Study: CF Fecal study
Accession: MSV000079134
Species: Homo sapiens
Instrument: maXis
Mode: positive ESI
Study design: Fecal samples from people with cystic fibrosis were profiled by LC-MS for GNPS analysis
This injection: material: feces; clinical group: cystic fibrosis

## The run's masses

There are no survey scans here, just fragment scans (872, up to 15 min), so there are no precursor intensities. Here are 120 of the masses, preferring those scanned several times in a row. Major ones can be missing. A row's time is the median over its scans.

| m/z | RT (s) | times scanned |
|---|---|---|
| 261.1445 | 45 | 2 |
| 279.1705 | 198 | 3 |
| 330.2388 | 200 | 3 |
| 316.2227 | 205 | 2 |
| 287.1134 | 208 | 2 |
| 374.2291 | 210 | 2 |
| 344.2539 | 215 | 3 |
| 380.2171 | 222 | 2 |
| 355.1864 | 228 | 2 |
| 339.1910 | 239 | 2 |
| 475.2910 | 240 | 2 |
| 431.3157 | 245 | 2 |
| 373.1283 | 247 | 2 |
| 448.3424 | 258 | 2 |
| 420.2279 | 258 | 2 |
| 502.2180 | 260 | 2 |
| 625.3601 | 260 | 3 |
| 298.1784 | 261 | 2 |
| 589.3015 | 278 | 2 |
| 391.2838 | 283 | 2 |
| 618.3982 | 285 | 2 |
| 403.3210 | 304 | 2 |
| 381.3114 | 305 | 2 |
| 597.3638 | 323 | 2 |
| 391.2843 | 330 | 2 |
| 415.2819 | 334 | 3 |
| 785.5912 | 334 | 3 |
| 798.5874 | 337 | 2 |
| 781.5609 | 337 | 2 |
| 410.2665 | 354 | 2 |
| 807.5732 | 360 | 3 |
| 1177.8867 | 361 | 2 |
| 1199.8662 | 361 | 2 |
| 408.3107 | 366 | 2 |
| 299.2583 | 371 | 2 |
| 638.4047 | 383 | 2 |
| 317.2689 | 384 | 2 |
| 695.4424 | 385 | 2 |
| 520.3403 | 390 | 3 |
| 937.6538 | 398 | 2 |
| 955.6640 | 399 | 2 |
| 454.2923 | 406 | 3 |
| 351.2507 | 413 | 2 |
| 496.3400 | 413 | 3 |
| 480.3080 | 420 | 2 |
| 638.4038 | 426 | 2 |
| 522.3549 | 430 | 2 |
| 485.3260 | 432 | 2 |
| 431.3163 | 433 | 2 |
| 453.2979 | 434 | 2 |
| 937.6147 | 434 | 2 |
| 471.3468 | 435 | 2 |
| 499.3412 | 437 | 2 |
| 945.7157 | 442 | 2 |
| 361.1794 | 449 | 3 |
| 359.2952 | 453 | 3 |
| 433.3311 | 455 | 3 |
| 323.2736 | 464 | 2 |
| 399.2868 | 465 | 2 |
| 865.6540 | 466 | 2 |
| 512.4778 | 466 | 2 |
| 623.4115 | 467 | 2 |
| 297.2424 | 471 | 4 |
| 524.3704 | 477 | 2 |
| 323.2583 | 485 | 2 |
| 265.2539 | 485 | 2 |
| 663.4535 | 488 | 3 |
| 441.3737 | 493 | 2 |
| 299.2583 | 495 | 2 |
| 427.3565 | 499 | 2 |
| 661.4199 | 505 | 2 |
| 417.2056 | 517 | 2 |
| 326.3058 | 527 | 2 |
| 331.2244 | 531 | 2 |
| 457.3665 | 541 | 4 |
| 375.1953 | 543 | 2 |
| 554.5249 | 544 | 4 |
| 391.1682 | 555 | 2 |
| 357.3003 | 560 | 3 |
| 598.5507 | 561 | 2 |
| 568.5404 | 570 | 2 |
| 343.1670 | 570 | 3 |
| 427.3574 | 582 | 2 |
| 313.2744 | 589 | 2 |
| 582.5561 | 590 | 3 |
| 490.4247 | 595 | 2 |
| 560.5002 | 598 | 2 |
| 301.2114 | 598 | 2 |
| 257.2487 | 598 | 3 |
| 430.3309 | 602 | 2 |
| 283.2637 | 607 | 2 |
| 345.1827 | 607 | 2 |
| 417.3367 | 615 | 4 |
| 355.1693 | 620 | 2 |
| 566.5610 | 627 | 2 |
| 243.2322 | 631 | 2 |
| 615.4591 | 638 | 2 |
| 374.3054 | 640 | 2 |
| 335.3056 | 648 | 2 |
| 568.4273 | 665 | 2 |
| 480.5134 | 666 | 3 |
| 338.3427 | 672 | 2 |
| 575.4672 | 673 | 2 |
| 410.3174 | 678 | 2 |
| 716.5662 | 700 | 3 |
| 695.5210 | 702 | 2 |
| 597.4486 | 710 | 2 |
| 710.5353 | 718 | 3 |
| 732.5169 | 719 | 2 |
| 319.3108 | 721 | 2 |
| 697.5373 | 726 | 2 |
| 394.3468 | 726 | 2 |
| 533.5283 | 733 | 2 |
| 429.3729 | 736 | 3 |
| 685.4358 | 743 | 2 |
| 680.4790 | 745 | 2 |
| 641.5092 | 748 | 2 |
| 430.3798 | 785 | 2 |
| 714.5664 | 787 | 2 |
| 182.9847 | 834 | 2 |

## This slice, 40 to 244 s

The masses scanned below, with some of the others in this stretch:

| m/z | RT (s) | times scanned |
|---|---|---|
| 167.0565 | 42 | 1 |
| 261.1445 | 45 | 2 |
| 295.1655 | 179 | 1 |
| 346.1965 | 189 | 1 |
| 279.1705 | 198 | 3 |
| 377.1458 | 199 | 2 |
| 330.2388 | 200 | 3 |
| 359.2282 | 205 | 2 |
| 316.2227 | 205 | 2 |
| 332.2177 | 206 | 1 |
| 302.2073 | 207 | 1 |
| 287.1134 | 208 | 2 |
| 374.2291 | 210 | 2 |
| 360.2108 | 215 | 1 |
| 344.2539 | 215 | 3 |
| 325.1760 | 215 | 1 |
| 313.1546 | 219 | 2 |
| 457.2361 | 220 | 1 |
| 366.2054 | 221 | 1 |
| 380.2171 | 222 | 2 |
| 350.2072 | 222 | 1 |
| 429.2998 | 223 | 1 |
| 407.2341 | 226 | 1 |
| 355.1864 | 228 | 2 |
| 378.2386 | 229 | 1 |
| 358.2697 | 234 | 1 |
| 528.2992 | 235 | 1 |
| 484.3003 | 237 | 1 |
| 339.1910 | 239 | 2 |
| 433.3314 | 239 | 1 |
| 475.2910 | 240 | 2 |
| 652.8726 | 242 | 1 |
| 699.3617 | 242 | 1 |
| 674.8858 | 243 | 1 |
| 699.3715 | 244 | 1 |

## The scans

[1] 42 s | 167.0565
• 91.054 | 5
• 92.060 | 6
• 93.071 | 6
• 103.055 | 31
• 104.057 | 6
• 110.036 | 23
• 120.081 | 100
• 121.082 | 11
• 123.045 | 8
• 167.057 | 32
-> Ion formula C6H7N4O2+; adduct and structure open. Some main peaks are unassigned, so the spectrum may be mixed.

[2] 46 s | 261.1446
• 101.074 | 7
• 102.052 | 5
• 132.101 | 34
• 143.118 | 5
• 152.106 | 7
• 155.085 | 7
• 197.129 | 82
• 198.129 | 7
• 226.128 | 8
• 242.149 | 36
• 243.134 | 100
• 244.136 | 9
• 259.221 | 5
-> Tentative composition C11H21N2O5+. This spectrum alone may not be enough to confirm it. Estimated probability 0.53.
Structure candidates for C11H20N2O5 [M+H]+, most likely first: gamma-Glutamylleucine, CC(C)CC(NC(=O)CCC(N)C(=O)O)C(=O)O 0.06; gamma-Glu-Ile, CCC(C)C(NC(=O)CCC(N)C(=O)O)C(=O)O 0.04; none of these 0.90
Peak formulas, by exact mass: 243.134 = C11H19N2O4+ (H2O lost); 197.129 = C10H17N2O2+ (CH2O2 + H2O lost); 143.118 = C7H15N2O+; 132.101 = C6H14NO2+

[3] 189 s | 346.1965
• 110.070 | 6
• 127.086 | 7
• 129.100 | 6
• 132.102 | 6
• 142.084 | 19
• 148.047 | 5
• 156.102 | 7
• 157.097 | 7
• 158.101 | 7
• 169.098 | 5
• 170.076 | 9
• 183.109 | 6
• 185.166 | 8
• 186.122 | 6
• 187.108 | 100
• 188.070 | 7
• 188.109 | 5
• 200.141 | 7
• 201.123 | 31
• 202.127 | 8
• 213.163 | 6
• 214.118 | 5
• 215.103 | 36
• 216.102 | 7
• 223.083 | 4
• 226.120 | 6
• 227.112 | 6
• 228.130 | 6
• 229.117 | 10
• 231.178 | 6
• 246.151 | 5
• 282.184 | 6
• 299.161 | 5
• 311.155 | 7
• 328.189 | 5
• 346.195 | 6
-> Tentative composition C15H28N3O6+. Estimated probability 0.55.
Structure candidates for C15H27N3O6 [M+H]+, most likely first: Val-Asp-Ile, CCC(C)C(NC(=O)C(CC(=O)O)NC(=O)C(N)C(C)C)C(=O)O 0.21; Leu-Asp-Val, CC(C)CC(N)C(=O)NC(CC(=O)O)C(=O)NC(C(=O)O)C(C)C 0.05; Asp-Val-Leu, CC(C)CC(NC(=O)C(NC(=O)C(N)CC(=O)O)C(C)C)C(=O)O 0.04; none of these 0.70
Peak formulas, by exact mass: 346.195 = C15H28N3O6+ (precursor); 299.161 = C14H23N2O5+ (CH5NO lost); 229.117 = C10H17N2O4+; 216.102 = C13H14NO2+; 215.103 = C9H15N2O4+; 214.118 = C9H16N3O3+; 201.123 = C9H17N2O3+; 188.070 = C11H10NO2+; 187.108 = C8H15N2O3+; 170.076 = C3H12N3O5+; 157.097 = C7H13N2O2+; 156.102 = C8H14NO2+; 132.102 = C6H14NO2+; 127.086 = C6H11N2O+; 110.070 = C5H8N3+

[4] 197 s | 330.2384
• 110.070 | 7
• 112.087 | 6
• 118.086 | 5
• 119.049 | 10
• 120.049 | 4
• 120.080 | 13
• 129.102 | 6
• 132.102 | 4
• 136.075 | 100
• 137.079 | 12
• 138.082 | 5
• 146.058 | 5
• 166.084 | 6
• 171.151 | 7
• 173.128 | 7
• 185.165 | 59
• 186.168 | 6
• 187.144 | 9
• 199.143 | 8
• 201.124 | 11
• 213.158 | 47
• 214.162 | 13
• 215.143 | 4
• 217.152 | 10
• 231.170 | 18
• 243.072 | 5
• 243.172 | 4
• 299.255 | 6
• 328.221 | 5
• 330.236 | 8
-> Ion C16H32N3O4+, likely [M+H]+ of C16H31N3O4; structure open. Estimated probability 0.74.
Peak formulas, by exact mass: 330.236 = C16H32N3O4+ (precursor); 231.170 = C11H23N2O3+ (C5H9NO lost); 215.143 = C15H19O+; 213.158 = C11H21N2O2+; 201.124 = C9H17N2O3+; 199.143 = C10H19N2O2+; 187.144 = C9H19N2O2+; 185.165 = C10H21N2O+; 173.128 = C8H17N2O2+; 136.075 = C8H10NO+; 132.102 = C6H14NO2+; 129.102 = C6H13N2O+; 120.080 = C8H10N+; 119.049 = C8H7O+; 118.086 = C5H12NO2+; 112.087 = C5H10N3+

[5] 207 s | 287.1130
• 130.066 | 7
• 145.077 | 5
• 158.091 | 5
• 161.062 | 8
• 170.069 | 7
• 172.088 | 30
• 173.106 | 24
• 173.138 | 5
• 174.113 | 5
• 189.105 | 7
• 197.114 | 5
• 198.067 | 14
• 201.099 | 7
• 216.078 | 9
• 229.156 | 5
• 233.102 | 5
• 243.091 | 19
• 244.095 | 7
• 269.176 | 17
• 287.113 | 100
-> [M+H]+ of C14H14N4O3; best candidate, uncertain: 10-(2-hydroxyethyl)-7,8-dimethylbenzo[g]pteridine-2,4-dione, Cc1cc2nc3c(=O)[nH]c(=O)nc-3n(CCO)c2cc1C. Estimated probability 0.60.
Structure candidates for C14H14N4O3 [M+H]+, most likely first: 10-(2-hydroxyethyl)-7,8-dimethylbenzo[g]pteridine-2,4-dione, Cc1cc2nc3c(=O)[nH]c(=O)nc-3n(CCO)c2cc1C 0.60; none of these 0.40
Peak formulas, by exact mass: 287.113 = C14H15N4O3+ (precursor); 233.102 = C11H13N4O2+ (C3H2O lost); 198.067 = C11H8N3O+ (C3H7NO2 lost); 173.106 = C11H13N2+; 172.088 = C12H12O+•; 170.069 = C7H10N2O3+•; 130.066 = C9H8N+

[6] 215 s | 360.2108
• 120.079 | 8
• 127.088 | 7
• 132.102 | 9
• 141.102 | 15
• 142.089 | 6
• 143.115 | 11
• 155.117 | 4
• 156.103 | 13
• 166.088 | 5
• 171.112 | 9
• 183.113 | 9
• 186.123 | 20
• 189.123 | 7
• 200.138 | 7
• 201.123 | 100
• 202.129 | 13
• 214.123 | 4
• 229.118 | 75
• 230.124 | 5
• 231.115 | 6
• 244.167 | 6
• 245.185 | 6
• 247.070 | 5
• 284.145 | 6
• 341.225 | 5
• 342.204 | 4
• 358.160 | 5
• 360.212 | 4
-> Tentative composition C16H30N3O6+. This scan alone may not settle the call. Estimated probability 0.81.
Structure candidates for C16H29N3O6 [M+H]+, most likely first: Asp-Ile-Leu, CCC(C)C(NC(=O)C(N)CC(=O)O)C(=O)NC(CC(C)C)C(=O)O 0.11; Asp-Ile-Ile, CCC(C)C(NC(=O)C(NC(=O)C(N)CC(=O)O)C(C)CC)C(=O)O 0.09; Asp-Leu-Leu, CC(C)CC(NC(=O)C(CC(C)C)NC(=O)C(N)CC(=O)O)C(=O)O 0.06; Leu-Asp-Leu, CC(C)CC(N)C(=O)NC(CC(=O)O)C(=O)NC(CC(C)C)C(=O)O 0.05; Asp-Leu-Ile, CCC(C)C(NC(=O)C(CC(C)C)NC(=O)C(N)CC(=O)O)C(=O)O 0.04; none of these 0.65
Peak formulas, by exact mass: 360.212 = C16H30N3O6+ (precursor); 245.185 = C12H25N2O3+; 229.118 = C10H17N2O4+; 214.123 = C14H16NO+; 201.123 = C9H17N2O3+; 200.138 = C9H18N3O2+; 189.123 = C8H17N2O3+; 186.123 = C8H16N3O2+; 183.113 = C9H15N2O2+; 171.112 = C8H15N2O2+; 141.102 = C7H13N2O+; 132.102 = C6H14NO2+

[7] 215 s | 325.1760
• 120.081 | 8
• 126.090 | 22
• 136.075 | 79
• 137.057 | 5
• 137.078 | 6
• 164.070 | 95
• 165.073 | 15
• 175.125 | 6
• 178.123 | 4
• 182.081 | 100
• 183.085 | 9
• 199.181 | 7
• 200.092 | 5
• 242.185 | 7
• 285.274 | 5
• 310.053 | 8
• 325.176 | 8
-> Tentative composition C16H25N2O5+. This spectrum alone may not be enough to confirm it. Estimated probability 0.69.
Peak formulas, by exact mass: 325.176 = C16H25N2O5+ (precursor); 200.092 = C9H14NO4+; 182.081 = C9H12NO3+; 178.123 = C11H16NO+; 164.070 = C9H10NO2+; 136.075 = C8H10NO+; 120.081 = C8H10N+

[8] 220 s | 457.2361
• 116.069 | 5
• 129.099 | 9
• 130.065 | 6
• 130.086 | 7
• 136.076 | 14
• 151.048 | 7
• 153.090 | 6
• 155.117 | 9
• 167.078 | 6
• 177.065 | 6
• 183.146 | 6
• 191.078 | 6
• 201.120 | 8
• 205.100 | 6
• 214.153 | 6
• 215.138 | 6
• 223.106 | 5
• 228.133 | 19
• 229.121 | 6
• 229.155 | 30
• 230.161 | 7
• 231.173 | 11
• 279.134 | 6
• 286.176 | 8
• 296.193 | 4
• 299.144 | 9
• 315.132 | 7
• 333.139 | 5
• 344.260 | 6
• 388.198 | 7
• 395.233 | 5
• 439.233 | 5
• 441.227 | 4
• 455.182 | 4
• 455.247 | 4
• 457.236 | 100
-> By mass alone: 136.076 C8H10NO+, 130.065 C9H8N+. Often a marker: 136.076 (tyrosine immonium), 130.065 (indole methylene); isomers are possible.

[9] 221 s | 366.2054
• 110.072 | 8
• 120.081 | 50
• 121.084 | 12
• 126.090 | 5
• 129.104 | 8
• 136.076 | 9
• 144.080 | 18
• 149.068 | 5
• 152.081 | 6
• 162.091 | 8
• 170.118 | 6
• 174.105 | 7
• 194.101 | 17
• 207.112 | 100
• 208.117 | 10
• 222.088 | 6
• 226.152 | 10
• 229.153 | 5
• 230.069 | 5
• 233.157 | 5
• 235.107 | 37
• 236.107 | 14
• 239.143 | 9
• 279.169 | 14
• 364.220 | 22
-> Ion C18H28N3O5+, likely [M+H]+ of C18H27N3O5; structure open. Estimated probability 0.91. Class: Polypeptides.
Structure candidates for C18H27N3O5 [M+H]+, most likely first: Ser-Phe-Leu, CC(C)CC(NC(=O)C(Cc1ccccc1)NC(=O)C(N)CO)C(=O)O 0.20; Ser-Phe-Ile, CCC(C)C(NC(=O)C(Cc1ccccc1)NC(=O)C(N)CO)C(=O)O 0.14; none of these 0.66
Peak formulas, by exact mass: 279.169 = C15H23N2O3+ (C3H5NO2 lost); 239.143 = C17H19O+; 236.107 = C16H14NO+; 235.107 = C12H15N2O3+; 222.088 = C10H12N3O3+; 207.112 = C11H15N2O2+; 170.118 = C9H16NO2+; 162.091 = C10H12NO+; 152.081 = C7H10N3O+; 144.080 = C10H10N+; 136.076 = C8H10NO+; 120.081 = C8H10N+

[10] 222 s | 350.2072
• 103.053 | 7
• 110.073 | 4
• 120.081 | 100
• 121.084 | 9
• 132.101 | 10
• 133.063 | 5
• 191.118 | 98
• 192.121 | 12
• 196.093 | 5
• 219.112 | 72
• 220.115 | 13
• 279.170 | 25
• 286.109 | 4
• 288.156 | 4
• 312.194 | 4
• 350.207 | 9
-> [M+H]+ of C18H27N3O4; a weak lead is Ala-Phe-Leu, CC(C)CC(NC(=O)C(Cc1ccccc1)NC(=O)C(C)N)C(=O)O or something close to it. Estimated probability 0.50.
Structure candidates for C18H27N3O4 [M+H]+, most likely first: Ala-Phe-Leu, CC(C)CC(NC(=O)C(Cc1ccccc1)NC(=O)C(C)N)C(=O)O 0.10; Ala-Phe-Ile, CCC(C)C(NC(=O)C(Cc1ccccc1)NC(=O)C(C)N)C(=O)O 0.06; none of these 0.84
Peak formulas, by exact mass: 350.207 = C18H28N3O4+ (precursor); 279.170 = C15H23N2O3+ (C3H5NO lost); 219.112 = C12H15N2O2+; 191.118 = C11H15N2O+; 132.101 = C6H14NO2+; 120.081 = C8H10N+

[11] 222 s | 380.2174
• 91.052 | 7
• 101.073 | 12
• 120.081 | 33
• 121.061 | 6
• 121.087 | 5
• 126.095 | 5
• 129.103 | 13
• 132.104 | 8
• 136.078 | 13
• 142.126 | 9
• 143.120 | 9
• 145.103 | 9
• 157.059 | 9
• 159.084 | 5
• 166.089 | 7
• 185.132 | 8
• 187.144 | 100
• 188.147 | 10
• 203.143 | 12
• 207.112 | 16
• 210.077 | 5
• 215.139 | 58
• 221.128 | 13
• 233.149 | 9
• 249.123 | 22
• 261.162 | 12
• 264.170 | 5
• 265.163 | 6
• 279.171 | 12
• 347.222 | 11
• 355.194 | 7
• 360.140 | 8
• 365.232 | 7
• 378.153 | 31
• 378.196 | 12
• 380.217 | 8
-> Ion C19H30N3O5+, likely [M+H]+ of C19H29N3O5; structure open. Estimated probability 0.83.
Structure candidates for C19H29N3O5 [M+H]+, most likely first: Thr-Leu-Phe, CC(C)CC(NC(=O)C(N)C(C)O)C(=O)NC(Cc1ccccc1)C(=O)O 0.23; Thr-Ile-Phe, CCC(C)C(NC(=O)C(N)C(C)O)C(=O)NC(Cc1ccccc1)C(=O)O 0.21; Leu-Thr-Phe, CC(C)CC(N)C(=O)NC(C(=O)NC(Cc1ccccc1)C(=O)O)C(C)O 0.03; none of these 0.53
Peak formulas, by exact mass: 380.217 = C19H30N3O5+ (precursor); 279.171 = C15H23N2O3+; 264.170 = C14H22N3O2+; 249.123 = C13H17N2O3+; 233.149 = C10H21N2O4+; 221.128 = C12H17N2O2+; 215.139 = C10H19N2O3+; 210.077 = C10H12NO4+; 207.112 = C11H15N2O2+; 203.143 = C14H19O+; 187.144 = C9H19N2O2+; 185.132 = C14H17+; 121.061 = C3H9N2O3+; 120.081 = C8H10N+

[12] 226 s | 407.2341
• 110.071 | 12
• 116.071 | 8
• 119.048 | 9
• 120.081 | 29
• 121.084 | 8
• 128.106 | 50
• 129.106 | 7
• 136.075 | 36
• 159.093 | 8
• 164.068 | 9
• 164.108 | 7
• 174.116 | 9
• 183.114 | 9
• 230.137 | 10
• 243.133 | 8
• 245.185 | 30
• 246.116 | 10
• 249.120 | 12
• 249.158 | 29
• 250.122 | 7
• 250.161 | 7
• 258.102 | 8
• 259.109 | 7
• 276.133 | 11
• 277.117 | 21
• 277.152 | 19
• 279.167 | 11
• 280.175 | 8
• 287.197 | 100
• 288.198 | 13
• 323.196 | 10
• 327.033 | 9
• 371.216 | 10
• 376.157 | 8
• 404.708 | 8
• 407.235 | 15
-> By mass alone: 164.108 C10H14NO+, 120.081 C8H10N+, 116.071 C5H10NO2+, 110.071 C5H8N3+. Often a marker: 120.081 (phenylalanine immonium); isomers are possible.

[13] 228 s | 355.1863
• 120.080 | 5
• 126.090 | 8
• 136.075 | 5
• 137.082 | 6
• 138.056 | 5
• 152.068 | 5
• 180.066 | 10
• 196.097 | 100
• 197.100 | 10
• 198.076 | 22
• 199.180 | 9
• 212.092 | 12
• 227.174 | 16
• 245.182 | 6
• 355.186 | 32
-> Formula candidates: C17H27N2O6+ 0.41.

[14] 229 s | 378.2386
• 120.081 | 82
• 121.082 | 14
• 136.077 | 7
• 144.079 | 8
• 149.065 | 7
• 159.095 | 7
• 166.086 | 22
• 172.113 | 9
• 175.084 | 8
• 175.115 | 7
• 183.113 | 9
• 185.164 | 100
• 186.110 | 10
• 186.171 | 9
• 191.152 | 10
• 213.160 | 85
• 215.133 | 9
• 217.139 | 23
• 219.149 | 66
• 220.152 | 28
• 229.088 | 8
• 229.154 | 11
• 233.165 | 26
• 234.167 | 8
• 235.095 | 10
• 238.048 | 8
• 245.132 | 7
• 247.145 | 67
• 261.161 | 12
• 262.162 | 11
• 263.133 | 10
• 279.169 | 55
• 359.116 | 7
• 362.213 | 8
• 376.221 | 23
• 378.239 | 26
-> Ion C20H32N3O4+, likely [M+H]+ of C20H31N3O4; structure open. This scan alone may not settle the call. Estimated probability 0.73.
Structure candidates for C20H31N3O4 [M+H]+, most likely first: Val-Ile-Phe, CCC(C)C(NC(=O)C(N)C(C)C)C(=O)NC(Cc1ccccc1)C(=O)O 0.08; Ile-Val-Phe, CCC(C)C(N)C(=O)NC(C(=O)NC(Cc1ccccc1)C(=O)O)C(C)C 0.08; Val-Leu-Phe, CC(C)CC(NC(=O)C(N)C(C)C)C(=O)NC(Cc1ccccc1)C(=O)O 0.06; Leu-Val-Phe, CC(C)CC(N)C(=O)NC(C(=O)NC(Cc1ccccc1)C(=O)O)C(C)C 0.04; none of these 0.74
Peak formulas, by exact mass: 378.239 = C20H32N3O4+ (precursor); 279.169 = C15H23N2O3+ (C5H9NO lost); 247.145 = C14H19N2O2+; 245.132 = C19H17+; 233.165 = C14H21N2O+; 229.154 = C11H21N2O3+; 219.149 = C13H19N2O+; 213.160 = C11H21N2O2+; 185.164 = C10H21N2O+; 183.113 = C9H15N2O2+; 166.086 = C9H12NO2+; 120.081 = C8H10N+

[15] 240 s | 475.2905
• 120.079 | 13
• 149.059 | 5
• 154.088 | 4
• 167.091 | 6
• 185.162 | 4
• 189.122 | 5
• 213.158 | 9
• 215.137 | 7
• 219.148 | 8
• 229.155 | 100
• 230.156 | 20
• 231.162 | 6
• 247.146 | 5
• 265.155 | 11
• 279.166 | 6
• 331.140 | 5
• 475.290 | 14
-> Ion C25H39N4O5+, likely [M+H]+ of C25H38N4O5; structure open. Estimated probability 0.93.
Structure candidates for C25H38N4O5 [M+H]+, most likely first: CCC(C)C(NC(=O)C1CCCN1C(=O)C(Cc1ccccc1)NC(=O)C(N)C(C)C)C(=O)O (in silico) 0.12; CC(C)CC(NC(=O)C1CCCN1C(=O)C(Cc1ccccc1)NC(=O)C(N)C(C)C)C(=O)O (in silico) 0.05; none of these 0.83
Peak formulas, by exact mass: 475.290 = C25H39N4O5+ (precursor); 331.140 = C16H19N4O4+; 279.166 = C10H23N4O5+; 265.155 = C14H21N2O3+; 229.155 = C11H21N2O3+; 219.148 = C13H19N2O+; 167.091 = C6H15O5+; 149.059 = C9H9O2+

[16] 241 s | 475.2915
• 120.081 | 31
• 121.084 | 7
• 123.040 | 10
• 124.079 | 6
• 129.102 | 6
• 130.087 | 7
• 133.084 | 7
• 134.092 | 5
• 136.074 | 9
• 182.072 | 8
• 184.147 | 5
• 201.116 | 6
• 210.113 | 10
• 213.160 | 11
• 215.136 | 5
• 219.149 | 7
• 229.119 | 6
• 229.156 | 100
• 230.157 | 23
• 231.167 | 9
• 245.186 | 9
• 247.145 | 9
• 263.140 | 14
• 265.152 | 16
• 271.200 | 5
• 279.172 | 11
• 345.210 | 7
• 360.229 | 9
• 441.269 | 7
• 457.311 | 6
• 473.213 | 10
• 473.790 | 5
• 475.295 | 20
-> Tentative composition C25H39N4O5+. Estimated probability 0.55.
Peak formulas, by exact mass: 475.295 = C25H39N4O5+ (precursor); 360.229 = C20H30N3O3+; 279.172 = C15H23N2O3+; 271.200 = C14H27N2O3+; 263.140 = C14H19N2O3+; 247.145 = C14H19N2O2+; 245.186 = C12H25N2O3+; 229.156 = C11H21N2O3+; 229.119 = C10H17N2O4+; 219.149 = C13H19N2O+; 213.160 = C11H21N2O2+; 210.113 = C11H16NO3+; 134.092 = C4H12N3O2+; 130.087 = C6H12NO2+; 129.102 = C6H13N2O+; 123.040 = C2H7N2O4+; 120.081 = C8H10N+

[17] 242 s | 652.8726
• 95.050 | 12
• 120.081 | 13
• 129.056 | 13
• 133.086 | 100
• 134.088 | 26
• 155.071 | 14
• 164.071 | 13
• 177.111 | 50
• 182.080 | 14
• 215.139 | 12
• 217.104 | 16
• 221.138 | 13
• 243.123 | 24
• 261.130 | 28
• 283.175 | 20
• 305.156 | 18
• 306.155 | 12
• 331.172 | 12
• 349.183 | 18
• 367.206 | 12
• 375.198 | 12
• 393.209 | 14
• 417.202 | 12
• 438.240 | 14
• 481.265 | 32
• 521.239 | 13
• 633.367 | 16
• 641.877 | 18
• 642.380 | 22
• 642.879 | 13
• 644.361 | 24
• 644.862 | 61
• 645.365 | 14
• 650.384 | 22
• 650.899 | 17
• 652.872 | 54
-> By mass alone: 155.071 C8H11O3+, 120.081 C8H10N+.

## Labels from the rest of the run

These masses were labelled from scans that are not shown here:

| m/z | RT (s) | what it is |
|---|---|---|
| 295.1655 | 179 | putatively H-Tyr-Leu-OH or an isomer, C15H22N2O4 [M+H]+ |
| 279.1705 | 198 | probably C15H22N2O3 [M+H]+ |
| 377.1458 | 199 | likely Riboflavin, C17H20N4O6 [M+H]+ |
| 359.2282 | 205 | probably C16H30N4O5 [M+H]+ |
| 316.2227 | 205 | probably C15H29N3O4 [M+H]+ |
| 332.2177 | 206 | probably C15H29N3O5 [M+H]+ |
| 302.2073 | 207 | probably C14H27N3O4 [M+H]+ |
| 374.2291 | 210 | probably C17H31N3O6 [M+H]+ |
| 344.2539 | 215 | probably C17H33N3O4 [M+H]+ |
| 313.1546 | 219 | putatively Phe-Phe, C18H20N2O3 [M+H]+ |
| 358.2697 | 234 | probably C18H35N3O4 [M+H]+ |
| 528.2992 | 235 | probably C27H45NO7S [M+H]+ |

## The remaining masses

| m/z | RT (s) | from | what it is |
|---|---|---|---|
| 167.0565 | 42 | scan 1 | probably C6H7N4O2+ (the spectrum may be mixed) |
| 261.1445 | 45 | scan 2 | tentatively C11H21N2O5+ |
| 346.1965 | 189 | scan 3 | tentatively C15H28N3O6+ |
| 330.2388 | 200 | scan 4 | probably C16H31N3O4 [M+H]+ |
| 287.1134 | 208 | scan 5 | tentatively 10-(2-hydroxyethyl)-7,8-dimethylbenzo[g]pteridine-2,4-dione, C14H14N4O3 [M+H]+ |
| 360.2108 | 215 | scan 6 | tentatively C16H30N3O6+ |
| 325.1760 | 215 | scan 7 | tentatively C16H25N2O5+ |
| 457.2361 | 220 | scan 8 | unknown |
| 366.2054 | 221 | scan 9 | probably C18H27N3O5 [M+H]+ |
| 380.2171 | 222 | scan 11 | probably C19H29N3O5 [M+H]+ |
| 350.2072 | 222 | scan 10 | tentatively Ala-Phe-Leu or an isomer, C18H27N3O4 [M+H]+ |
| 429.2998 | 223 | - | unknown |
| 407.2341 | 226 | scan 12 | unknown |
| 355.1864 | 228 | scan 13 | unknown |
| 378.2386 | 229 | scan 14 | probably C20H31N3O4 [M+H]+ |
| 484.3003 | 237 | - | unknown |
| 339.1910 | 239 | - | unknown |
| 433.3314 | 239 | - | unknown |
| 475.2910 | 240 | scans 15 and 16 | probably C25H38N4O5 [M+H]+ |
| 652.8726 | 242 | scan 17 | unknown |
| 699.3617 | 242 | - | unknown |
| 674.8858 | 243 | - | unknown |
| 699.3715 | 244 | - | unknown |